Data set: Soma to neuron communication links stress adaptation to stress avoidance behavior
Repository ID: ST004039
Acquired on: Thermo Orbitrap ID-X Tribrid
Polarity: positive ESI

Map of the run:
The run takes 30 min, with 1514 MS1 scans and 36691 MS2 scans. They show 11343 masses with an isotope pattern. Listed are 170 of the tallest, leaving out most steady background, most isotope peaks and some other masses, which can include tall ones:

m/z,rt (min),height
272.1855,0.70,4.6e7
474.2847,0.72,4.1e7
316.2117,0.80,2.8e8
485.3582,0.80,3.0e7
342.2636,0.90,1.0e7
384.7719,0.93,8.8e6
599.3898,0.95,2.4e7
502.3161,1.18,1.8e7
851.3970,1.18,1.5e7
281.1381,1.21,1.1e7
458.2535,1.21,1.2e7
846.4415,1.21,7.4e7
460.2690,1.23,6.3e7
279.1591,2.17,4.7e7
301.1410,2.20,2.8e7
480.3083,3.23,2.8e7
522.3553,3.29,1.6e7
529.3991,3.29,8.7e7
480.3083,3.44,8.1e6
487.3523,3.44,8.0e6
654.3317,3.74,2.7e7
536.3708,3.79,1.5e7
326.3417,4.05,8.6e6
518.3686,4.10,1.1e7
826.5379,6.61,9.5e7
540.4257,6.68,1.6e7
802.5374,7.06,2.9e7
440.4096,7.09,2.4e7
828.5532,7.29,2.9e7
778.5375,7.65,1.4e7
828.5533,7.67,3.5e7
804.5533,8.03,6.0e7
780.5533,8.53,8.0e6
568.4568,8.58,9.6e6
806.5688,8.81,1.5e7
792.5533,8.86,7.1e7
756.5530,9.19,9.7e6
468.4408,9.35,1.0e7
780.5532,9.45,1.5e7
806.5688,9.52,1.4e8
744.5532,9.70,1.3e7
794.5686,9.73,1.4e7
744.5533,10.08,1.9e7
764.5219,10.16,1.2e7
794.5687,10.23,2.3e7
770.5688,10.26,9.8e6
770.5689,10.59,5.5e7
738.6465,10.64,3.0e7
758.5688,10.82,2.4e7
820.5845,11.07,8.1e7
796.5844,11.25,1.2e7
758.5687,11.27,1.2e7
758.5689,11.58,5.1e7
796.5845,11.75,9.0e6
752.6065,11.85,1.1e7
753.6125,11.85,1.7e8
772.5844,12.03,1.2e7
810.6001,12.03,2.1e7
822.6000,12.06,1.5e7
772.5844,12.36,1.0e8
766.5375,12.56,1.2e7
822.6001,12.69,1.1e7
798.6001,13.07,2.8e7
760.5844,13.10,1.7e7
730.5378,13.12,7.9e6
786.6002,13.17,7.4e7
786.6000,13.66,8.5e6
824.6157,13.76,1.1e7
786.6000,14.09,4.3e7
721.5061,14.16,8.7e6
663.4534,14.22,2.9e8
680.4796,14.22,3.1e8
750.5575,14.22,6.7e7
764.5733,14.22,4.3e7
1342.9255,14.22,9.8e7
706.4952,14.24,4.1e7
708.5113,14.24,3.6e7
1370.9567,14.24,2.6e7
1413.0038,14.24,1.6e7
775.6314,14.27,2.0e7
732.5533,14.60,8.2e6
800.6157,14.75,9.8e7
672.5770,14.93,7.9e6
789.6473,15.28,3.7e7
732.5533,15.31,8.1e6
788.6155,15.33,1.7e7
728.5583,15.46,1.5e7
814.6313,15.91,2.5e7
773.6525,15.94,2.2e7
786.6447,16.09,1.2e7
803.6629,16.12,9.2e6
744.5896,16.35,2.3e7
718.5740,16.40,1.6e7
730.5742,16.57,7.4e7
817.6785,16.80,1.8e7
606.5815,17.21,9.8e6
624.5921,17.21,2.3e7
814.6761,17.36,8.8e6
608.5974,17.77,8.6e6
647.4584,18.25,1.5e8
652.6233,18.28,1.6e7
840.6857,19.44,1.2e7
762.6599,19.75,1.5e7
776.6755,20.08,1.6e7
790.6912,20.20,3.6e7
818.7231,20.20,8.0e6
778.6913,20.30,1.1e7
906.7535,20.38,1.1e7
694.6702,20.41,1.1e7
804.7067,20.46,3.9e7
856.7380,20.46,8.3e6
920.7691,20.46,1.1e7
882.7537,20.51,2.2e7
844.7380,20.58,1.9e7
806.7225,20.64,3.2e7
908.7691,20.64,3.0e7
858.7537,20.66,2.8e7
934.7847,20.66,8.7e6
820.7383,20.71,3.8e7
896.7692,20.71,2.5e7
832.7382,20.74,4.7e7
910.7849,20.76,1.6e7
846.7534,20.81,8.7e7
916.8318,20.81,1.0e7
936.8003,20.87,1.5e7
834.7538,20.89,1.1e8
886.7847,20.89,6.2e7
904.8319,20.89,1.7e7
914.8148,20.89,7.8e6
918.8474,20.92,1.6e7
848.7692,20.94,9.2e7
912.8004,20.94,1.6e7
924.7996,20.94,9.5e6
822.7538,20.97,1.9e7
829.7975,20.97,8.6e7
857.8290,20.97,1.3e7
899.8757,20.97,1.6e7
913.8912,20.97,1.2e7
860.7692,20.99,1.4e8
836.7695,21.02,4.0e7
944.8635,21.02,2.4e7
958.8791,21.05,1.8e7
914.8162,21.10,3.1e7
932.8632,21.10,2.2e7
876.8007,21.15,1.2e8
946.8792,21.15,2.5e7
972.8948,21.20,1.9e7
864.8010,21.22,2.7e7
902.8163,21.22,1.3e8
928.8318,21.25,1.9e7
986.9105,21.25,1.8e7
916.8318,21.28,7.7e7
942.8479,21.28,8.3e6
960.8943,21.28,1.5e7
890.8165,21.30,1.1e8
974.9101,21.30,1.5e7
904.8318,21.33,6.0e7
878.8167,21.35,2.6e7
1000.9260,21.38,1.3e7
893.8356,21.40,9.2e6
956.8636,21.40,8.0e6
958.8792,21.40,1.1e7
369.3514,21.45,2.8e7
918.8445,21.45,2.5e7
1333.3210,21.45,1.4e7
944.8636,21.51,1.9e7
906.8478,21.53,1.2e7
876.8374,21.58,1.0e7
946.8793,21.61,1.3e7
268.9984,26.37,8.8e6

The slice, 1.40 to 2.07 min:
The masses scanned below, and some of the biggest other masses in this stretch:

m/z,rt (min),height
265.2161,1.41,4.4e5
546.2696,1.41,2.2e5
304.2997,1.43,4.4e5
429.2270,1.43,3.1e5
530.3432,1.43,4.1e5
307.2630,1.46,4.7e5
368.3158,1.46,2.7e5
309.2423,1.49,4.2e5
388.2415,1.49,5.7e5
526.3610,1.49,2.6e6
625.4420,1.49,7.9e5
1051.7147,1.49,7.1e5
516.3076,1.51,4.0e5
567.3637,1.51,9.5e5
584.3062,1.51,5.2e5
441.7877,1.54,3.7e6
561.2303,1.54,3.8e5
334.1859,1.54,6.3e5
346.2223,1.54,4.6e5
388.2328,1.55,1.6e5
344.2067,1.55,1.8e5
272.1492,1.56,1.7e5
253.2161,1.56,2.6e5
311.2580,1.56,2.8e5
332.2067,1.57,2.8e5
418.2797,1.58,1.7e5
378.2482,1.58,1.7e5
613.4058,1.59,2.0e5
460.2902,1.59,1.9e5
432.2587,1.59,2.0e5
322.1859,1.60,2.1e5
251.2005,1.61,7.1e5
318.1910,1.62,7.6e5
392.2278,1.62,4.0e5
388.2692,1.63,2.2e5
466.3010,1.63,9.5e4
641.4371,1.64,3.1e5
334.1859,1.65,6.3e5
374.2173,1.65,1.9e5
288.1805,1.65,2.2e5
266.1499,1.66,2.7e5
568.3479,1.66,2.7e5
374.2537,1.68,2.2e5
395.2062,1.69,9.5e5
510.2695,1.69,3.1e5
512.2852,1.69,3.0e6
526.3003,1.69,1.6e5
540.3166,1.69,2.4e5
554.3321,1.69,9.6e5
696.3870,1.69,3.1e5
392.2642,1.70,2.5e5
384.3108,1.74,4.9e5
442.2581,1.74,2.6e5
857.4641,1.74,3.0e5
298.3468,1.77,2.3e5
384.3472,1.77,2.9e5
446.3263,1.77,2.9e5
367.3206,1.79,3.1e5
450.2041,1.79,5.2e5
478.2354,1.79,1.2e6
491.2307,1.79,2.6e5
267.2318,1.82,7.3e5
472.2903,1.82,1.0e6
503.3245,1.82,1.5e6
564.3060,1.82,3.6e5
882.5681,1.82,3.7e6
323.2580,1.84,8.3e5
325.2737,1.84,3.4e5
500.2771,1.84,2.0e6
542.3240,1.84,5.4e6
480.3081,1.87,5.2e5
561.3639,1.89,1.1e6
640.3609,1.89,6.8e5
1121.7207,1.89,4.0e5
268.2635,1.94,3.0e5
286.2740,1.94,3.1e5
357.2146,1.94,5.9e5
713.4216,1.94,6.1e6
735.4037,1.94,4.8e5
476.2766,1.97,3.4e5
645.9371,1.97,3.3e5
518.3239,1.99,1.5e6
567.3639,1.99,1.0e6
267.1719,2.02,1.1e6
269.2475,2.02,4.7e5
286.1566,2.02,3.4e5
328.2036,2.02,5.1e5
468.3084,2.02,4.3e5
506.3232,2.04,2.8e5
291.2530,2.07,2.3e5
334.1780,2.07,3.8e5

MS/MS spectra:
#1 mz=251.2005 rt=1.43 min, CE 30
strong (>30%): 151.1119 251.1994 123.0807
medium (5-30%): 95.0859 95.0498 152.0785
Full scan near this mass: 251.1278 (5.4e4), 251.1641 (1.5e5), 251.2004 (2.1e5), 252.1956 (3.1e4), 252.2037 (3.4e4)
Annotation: Composition C16H27O2+; not identified further.
Peak assignments: 95.0498 C6H7O+; 95.0859 C7H11+; 123.0807 C8H11O+; 151.1119 C10H15O+; 251.1994 C16H27O2+ precursor

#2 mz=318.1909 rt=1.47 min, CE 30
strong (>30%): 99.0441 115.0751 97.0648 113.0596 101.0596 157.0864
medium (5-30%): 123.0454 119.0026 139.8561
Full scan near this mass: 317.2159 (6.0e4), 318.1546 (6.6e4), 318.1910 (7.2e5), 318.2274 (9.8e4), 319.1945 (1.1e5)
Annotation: Likely formula C15H24O6 ([M+NH4]+, ion C15H28NO6+).
Peak assignments: 97.0648 C6H9O+; 99.0441 C5H7O2+; 101.0596 C5H9O2+; 113.0596 C6H9O2+; 115.0751 C6H11O2+; 157.0864 C8H13O3+

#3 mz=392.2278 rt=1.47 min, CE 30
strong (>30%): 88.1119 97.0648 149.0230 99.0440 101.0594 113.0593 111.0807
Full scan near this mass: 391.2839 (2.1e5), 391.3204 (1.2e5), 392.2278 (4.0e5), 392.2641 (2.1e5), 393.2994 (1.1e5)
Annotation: Best ion formula, uncertain: C18H34NO8+. The spectrum may be mixed.
Peak assignments: 88.1119 C5H14N+; 97.0648 C6H9O+; 99.0440 C5H7O2+; 101.0594 C5H9O2+; 111.0807 C7H11O+; 113.0593 C6H9O2+; 149.0230 C8H5O3+

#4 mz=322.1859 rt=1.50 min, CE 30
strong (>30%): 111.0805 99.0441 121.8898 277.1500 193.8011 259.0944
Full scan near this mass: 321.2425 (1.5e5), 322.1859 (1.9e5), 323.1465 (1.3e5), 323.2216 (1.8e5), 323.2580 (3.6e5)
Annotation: Best ion formula, uncertain: C14H28NO7+. Another ion of the same compound would help confirm this.

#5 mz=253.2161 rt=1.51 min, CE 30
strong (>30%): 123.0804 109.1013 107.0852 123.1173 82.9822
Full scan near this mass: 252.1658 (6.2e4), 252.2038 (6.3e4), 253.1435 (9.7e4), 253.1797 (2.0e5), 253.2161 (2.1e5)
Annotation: Composition C16H29O2+; not identified further.
Peak assignments: 107.0852 C8H11+; 109.1013 C8H13+; 123.0804 C8H11O+; 123.1173 C9H15+

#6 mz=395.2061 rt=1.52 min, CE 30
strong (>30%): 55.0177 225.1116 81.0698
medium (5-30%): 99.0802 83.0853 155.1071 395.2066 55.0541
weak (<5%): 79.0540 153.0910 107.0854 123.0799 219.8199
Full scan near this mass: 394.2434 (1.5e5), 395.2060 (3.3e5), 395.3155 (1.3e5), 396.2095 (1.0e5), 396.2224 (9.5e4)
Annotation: Best ion formula, uncertain: C21H31O7+.
Peak assignments: 55.0177 C3H3O+; 55.0541 C4H7+; 79.0540 C6H7+; 81.0698 C6H9+; 83.0853 C6H11+; 99.0802 C6H11O+; 155.1071 C9H15O2+; 225.1116 C12H17O4+; 395.2066 C21H31O7+ precursor

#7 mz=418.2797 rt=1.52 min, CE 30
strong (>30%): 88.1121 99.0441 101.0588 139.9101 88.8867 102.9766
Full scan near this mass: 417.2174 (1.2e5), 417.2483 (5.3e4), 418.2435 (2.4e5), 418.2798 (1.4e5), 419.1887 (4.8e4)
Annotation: Best ion formula, uncertain: C21H40NO7+. This scan alone may not settle the call. The spectrum may be mixed.
Peak assignments: 88.1121 C5H14N+; 99.0441 C5H7O2+; 101.0588 C5H9O2+

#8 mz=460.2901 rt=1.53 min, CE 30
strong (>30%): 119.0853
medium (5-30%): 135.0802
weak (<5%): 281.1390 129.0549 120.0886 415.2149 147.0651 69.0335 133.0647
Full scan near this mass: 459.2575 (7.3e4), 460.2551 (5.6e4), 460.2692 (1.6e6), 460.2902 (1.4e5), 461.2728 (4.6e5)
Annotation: Best ion formula, uncertain: C23H42NO8+. This spectrum alone may not be enough to confirm it. The spectrum may be mixed.
Peak assignments: 119.0853 C9H11+; 135.0802 C9H11O+

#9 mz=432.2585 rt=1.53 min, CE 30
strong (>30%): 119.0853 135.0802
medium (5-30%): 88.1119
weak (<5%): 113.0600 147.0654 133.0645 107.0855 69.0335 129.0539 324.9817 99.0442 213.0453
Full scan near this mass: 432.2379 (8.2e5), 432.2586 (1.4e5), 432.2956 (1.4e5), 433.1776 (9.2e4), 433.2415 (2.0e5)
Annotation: Best ion formula, uncertain: C21H38NO8+. This spectrum alone may not be enough to confirm it. The spectrum may be mixed.
Peak assignments: 119.0853 C9H11+; 135.0802 C9H11O+

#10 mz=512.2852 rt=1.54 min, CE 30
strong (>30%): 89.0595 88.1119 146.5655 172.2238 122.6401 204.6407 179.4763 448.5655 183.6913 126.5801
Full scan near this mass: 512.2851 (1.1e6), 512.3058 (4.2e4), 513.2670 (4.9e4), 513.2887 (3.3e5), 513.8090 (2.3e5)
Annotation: Best ion formula, uncertain: C26H42NO9+. This scan alone may not settle the call. Much of the strong signal is not assigned to this ion.

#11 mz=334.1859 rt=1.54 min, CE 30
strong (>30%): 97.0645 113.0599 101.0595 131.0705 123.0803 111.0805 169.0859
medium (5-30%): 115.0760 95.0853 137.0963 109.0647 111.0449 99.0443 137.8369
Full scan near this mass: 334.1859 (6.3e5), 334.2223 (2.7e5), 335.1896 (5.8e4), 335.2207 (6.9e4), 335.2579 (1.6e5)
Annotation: Composition C15H28NO7+; not identified further.
Peak assignments: 95.0853 C7H11+; 97.0645 C6H9O+; 99.0443 C5H7O2+; 101.0595 C5H9O2+; 109.0647 C7H9O+; 111.0805 C7H11O+; 113.0599 C6H9O2+; 115.0760 C6H11O2+; 123.0803 C8H11O+; 131.0705 C6H11O3+; 137.0963 C9H13O+; 169.0859 C9H13O3+

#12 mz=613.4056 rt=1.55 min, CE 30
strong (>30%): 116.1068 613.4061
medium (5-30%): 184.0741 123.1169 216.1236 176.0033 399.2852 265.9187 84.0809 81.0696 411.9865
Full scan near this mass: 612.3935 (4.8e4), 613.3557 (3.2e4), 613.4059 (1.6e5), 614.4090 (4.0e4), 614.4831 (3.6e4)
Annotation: Likely formula C32H56N2O9 ([M+H]+, ion C32H57N2O9+).
Peak assignments: 81.0696 C6H9+; 84.0809 C5H10N+; 116.1068 C6H14NO+; 123.1169 C9H15+; 216.1236 C10H18NO4+; 399.2852 C21H39N2O5+; 613.4061 C32H57N2O9+ precursor

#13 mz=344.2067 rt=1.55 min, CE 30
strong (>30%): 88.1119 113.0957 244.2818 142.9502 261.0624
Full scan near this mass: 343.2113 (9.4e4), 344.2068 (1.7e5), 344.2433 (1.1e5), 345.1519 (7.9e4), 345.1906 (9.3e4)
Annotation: Best ion formula, uncertain: C17H30NO6+. Much of the strong signal is not assigned to this ion. The spectrum may be mixed.

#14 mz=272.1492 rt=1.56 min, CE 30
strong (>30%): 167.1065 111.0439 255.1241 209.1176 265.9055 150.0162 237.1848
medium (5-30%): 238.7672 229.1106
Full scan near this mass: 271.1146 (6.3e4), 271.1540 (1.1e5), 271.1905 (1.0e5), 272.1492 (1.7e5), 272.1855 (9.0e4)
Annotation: Likely formula C13H18O5 ([M+NH4]+, ion C13H22NO5+). This scan alone may not settle the call.
Peak assignments: 111.0439 C6H7O2+; 167.1065 C10H15O2+; 209.1176 C12H17O3+ loss of CH5NO2

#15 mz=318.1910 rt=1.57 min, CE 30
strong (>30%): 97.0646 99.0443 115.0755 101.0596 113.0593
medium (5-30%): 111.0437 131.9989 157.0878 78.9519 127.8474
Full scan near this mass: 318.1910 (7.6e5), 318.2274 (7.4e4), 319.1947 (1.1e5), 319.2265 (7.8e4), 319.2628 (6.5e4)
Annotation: Composition C15H28NO6+; not identified further.
Peak assignments: 97.0646 C6H9O+; 99.0443 C5H7O2+; 101.0596 C5H9O2+; 111.0437 C6H7O2+; 113.0593 C6H9O2+; 115.0755 C6H11O2+; 157.0878 C11H11N+•

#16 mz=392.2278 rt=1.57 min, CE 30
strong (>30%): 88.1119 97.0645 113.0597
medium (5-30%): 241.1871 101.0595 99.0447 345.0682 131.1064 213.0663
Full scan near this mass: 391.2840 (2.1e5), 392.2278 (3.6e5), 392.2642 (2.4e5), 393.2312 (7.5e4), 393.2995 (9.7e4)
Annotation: Best ion formula, uncertain: C18H34NO8+. This scan alone may not settle the call. The spectrum may be mixed.
Peak assignments: 88.1119 C5H14N+; 97.0645 C6H9O+; 99.0447 C5H7O2+; 101.0595 C5H9O2+; 113.0597 C6H9O2+; 131.1064 C7H15O2+

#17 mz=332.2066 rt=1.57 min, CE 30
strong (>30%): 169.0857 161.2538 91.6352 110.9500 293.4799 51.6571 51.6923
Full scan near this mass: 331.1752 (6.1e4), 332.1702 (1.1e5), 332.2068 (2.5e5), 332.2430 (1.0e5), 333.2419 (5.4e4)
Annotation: Best ion formula, uncertain: C16H30NO6+. This scan alone may not settle the call. Much of the strong signal is not assigned to this ion.

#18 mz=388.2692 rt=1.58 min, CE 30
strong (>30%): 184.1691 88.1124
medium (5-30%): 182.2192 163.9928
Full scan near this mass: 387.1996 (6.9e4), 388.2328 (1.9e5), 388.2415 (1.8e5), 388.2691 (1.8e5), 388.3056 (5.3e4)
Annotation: Best ion formula, uncertain: C20H38NO6+. The spectrum may be mixed.
Peak assignments: 88.1124 C5H14N+; 184.1691 C11H22NO+

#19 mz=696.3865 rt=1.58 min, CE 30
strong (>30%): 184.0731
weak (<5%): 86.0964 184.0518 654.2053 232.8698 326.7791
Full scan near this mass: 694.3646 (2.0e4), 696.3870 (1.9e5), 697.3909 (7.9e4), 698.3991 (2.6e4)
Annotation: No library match. Candidate ion formulas, none certain: C36H59NO10P+, score 0.62.

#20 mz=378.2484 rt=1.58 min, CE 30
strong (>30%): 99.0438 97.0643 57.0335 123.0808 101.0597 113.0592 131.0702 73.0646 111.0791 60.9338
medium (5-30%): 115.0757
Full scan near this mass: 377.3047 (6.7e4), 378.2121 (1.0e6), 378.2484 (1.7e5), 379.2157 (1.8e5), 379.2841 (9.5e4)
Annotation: Likely formula C18H32O7 ([M+NH4]+, ion C18H36NO7+). The spectrum may be mixed.
Peak assignments: 57.0335 C3H5O+; 73.0646 C4H9O+; 97.0643 C6H9O+; 99.0438 C5H7O2+; 101.0597 C5H9O2+; 113.0592 C6H9O2+; 115.0757 C6H11O2+; 123.0808 C8H11O+; 131.0702 C6H11O3+

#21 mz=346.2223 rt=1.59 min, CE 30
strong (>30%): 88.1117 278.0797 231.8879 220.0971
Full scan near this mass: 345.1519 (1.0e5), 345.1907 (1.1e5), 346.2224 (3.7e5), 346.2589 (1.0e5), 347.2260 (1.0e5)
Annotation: Best ion formula, uncertain: C17H32NO6+. This scan alone may not settle the call. Much of the strong signal is not assigned to this ion.

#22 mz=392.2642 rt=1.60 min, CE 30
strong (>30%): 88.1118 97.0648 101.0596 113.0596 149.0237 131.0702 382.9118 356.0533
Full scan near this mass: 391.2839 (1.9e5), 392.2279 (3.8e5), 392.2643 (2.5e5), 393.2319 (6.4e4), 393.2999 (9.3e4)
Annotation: Best ion formula, uncertain: C19H38NO7+. The spectrum may be mixed.
Peak assignments: 88.1118 C5H14N+; 97.0648 C6H9O+; 101.0596 C5H9O2+; 113.0596 C6H9O2+; 131.0702 C6H11O3+; 149.0237 C8H5O3+

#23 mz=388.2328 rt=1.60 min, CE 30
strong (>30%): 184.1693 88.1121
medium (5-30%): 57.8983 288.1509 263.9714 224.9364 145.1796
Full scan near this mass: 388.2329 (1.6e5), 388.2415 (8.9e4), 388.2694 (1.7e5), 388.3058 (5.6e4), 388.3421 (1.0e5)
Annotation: Best ion formula, uncertain: C19H34NO7+. This scan alone may not settle the call. The spectrum may be mixed.
Peak assignments: 88.1121 C5H14N+; 184.1693 C11H22NO+

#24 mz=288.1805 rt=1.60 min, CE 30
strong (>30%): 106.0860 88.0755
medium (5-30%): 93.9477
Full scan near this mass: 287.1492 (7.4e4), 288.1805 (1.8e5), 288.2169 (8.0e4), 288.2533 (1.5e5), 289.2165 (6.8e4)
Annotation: Composition C14H26NO5+; not identified further.
Peak assignments: 88.0755 C4H10NO+; 106.0860 C4H12NO2+

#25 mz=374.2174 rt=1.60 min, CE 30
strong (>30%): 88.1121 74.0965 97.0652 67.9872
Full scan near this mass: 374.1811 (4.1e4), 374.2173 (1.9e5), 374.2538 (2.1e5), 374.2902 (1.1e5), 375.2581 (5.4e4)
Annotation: Best ion formula, uncertain: C18H32NO7+. This scan alone may not settle the call. The spectrum may be mixed.
Peak assignments: 74.0965 C4H12N+; 88.1121 C5H14N+; 97.0652 C6H9O+

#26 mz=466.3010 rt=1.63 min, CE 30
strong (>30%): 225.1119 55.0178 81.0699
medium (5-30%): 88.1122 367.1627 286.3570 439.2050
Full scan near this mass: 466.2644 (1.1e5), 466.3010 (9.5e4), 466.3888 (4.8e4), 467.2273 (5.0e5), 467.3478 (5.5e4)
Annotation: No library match. Candidate ion formulas, none certain: C22H44NO9+, score 0.76. Under C22H44NO9+: peaks explained: 225.1119 C12H17O4+, 81.0699 C6H9+, 55.0178 C3H3O+. The spectrum may be mixed.

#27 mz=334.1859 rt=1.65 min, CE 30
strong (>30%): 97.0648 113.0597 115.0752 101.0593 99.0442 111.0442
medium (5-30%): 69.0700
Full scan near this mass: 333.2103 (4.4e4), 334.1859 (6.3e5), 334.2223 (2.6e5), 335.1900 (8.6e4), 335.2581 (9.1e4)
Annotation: Composition C15H28NO7+; not identified further.
Peak assignments: 69.0700 C5H9+; 97.0648 C6H9O+; 99.0442 C5H7O2+; 101.0593 C5H9O2+; 111.0442 C6H7O2+; 113.0597 C6H9O2+; 115.0752 C6H11O2+

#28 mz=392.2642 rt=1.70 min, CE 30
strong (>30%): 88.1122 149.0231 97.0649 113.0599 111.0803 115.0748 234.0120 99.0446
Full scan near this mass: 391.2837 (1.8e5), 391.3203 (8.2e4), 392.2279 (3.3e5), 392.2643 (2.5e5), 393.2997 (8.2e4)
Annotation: Best ion formula, uncertain: C19H38NO7+. The spectrum may be mixed.
Peak assignments: 88.1122 C5H14N+; 97.0649 C6H9O+; 99.0446 C5H7O2+; 111.0803 C7H11O+; 113.0599 C6H9O2+; 115.0748 C6H11O2+; 149.0231 C8H5O3+

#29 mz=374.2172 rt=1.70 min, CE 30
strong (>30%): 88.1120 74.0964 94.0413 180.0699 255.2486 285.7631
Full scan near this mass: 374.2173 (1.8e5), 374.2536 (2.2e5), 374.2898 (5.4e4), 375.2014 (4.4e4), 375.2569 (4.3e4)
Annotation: Best ion formula, uncertain: C18H32NO7+. This scan alone may not settle the call. The spectrum may be mixed.
Peak assignments: 74.0964 C4H12N+; 88.1120 C5H14N+; 94.0413 C6H6O+•

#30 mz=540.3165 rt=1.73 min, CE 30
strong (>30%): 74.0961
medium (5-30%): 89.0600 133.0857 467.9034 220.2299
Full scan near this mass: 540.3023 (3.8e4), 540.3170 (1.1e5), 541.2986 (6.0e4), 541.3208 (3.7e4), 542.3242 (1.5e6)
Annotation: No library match. No formula scored well. By mass alone: 133.0857 C6H13O3+, 89.0600 C4H9O2+, 74.0961 C4H12N+. Often a marker: 133.0857 (polyethylene glycol unit), 89.0600 (polyethylene glycol unit); isomers are possible. The spectrum may be mixed.

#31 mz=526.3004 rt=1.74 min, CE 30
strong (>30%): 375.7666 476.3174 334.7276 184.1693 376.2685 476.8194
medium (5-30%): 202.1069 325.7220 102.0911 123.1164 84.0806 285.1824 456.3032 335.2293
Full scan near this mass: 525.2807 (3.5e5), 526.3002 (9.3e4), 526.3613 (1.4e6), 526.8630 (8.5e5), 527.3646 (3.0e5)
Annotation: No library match. No formula scored well. By mass alone: 123.1164 C9H15+, 102.0911 C5H12NO+, 84.0806 C5H10N+. Often a marker: 84.0806 (lysine or pipecolate immonium); isomers are possible. The spectrum may be mixed.

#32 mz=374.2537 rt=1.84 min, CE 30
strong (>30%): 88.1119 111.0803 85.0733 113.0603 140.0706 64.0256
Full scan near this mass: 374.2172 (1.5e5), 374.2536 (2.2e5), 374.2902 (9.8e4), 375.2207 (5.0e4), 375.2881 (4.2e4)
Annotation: Best ion formula, uncertain: C19H36NO6+. This scan alone may not settle the call. The spectrum may be mixed.
Peak assignments: 88.1119 C5H14N+; 111.0803 C7H11O+; 113.0603 C6H9O2+; 140.0706 C7H10NO2+

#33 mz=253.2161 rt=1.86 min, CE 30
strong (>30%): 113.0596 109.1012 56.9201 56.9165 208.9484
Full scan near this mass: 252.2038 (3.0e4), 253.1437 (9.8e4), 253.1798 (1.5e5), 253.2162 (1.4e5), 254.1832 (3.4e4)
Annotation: Composition C16H29O2+; not identified further.
Peak assignments: 109.1012 C8H13+; 113.0596 C6H9O2+

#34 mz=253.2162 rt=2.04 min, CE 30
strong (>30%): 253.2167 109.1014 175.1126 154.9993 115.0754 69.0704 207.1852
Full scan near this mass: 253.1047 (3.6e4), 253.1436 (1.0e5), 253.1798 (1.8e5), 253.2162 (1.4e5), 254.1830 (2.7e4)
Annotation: Best ion formula, uncertain: C16H29O2+. The spectrum may be mixed.

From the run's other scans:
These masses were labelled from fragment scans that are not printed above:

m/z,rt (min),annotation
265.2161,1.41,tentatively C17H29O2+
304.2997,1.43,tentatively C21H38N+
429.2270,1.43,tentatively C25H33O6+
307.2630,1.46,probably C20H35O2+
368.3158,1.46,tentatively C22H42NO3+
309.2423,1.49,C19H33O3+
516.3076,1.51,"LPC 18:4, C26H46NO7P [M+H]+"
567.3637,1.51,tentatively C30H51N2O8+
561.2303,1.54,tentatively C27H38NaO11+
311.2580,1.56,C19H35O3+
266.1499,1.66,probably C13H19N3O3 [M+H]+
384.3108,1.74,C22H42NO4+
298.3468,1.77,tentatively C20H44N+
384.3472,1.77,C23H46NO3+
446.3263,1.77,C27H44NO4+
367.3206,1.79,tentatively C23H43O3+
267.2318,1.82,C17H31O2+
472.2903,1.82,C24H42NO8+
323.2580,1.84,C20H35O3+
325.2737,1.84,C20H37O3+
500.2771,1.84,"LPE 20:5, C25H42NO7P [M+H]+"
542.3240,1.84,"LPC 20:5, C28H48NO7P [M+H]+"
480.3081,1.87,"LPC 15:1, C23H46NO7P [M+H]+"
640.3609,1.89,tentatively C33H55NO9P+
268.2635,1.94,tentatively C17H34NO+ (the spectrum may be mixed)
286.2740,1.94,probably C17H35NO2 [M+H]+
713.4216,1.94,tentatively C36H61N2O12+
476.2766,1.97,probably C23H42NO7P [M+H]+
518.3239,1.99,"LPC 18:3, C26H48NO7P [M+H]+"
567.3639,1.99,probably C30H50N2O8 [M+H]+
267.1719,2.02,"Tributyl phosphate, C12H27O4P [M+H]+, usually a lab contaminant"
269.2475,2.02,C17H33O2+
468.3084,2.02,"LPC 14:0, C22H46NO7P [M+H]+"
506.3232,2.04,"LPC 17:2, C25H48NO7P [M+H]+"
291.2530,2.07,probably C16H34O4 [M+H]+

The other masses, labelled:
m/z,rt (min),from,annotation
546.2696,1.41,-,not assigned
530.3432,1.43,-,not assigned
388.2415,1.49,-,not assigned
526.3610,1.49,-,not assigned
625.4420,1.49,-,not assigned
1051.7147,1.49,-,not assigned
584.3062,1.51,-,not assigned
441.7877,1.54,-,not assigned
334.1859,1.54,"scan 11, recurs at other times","C15H28NO7+ (perhaps background, or a peak's tail)"
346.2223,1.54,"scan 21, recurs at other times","tentatively C17H32NO6+ (the spectrum may be mixed) (perhaps background, or a peak's tail)"
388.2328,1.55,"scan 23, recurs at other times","tentatively C19H34NO7+ (the spectrum may be mixed) (perhaps background, or a peak's tail)"
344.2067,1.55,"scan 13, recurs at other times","tentatively C17H30NO6+ (the spectrum may be mixed) (perhaps background, or a peak's tail)"
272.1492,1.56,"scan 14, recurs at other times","probably C13H18O5 [M+NH4]+ (perhaps background, or a peak's tail)"
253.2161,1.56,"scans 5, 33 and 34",C16H29O2+
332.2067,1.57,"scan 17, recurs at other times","tentatively C16H30NO6+ (the spectrum may be mixed) (perhaps background, or a peak's tail)"
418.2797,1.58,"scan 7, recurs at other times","tentatively C21H40NO7+ (the spectrum may be mixed) (perhaps background, or a peak's tail)"
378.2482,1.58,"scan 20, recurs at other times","probably C18H32O7 [M+NH4]+ (the spectrum may be mixed) (perhaps background, or a peak's tail)"
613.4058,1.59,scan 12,probably C32H56N2O9 [M+H]+
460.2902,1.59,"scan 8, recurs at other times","tentatively C23H42NO8+ (the spectrum may be mixed) (perhaps background, or a peak's tail)"
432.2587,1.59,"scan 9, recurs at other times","tentatively C21H38NO8+ (the spectrum may be mixed) (perhaps background, or a peak's tail)"
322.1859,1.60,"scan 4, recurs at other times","tentatively C14H28NO7+ (perhaps background, or a peak's tail)"
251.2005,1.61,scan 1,C16H27O2+
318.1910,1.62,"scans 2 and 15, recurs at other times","probably C15H24O6 [M+NH4]+ (perhaps background, or a peak's tail)"
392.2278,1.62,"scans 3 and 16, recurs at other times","tentatively C18H34NO8+ (the spectrum may be mixed) (perhaps background, or a peak's tail)"
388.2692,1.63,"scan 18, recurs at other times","tentatively C20H38NO6+ (the spectrum may be mixed) (perhaps background, or a peak's tail)"
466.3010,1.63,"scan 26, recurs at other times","not assigned (perhaps background, or a peak's tail)"
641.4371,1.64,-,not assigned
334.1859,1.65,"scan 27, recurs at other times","C15H28NO7+ (perhaps background, or a peak's tail)"
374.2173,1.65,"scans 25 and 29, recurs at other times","tentatively C18H32NO7+ (the spectrum may be mixed) (perhaps background, or a peak's tail)"
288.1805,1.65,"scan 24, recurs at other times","C14H26NO5+ (perhaps background, or a peak's tail)"
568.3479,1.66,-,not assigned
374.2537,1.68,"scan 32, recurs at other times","tentatively C19H36NO6+ (the spectrum may be mixed) (perhaps background, or a peak's tail)"
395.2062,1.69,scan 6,tentatively C21H31O7+
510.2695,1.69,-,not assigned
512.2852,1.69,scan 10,tentatively C26H42NO9+ (the spectrum may be mixed)
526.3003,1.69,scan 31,not assigned
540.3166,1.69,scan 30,not assigned
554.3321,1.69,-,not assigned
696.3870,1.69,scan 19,not assigned
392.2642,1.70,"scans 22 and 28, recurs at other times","tentatively C19H38NO7+ (the spectrum may be mixed) (perhaps background, or a peak's tail)"
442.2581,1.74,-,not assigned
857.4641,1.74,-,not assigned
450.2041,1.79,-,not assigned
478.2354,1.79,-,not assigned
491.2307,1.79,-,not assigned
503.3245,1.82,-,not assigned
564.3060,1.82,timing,probably [M+Na]+ of the molecule that gives 542.3240 (LPC 20:5)
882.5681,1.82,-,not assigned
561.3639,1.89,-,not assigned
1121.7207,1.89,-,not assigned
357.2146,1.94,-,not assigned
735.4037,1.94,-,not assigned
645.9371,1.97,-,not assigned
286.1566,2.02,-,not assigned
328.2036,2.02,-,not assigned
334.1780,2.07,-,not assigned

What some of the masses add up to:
- At 1.84 min, 2 masses probably come from one molecule, LPC 20:5 (C28H48NO7P): 542.3240 [M+H]+ and 564.3060 [M+Na]+.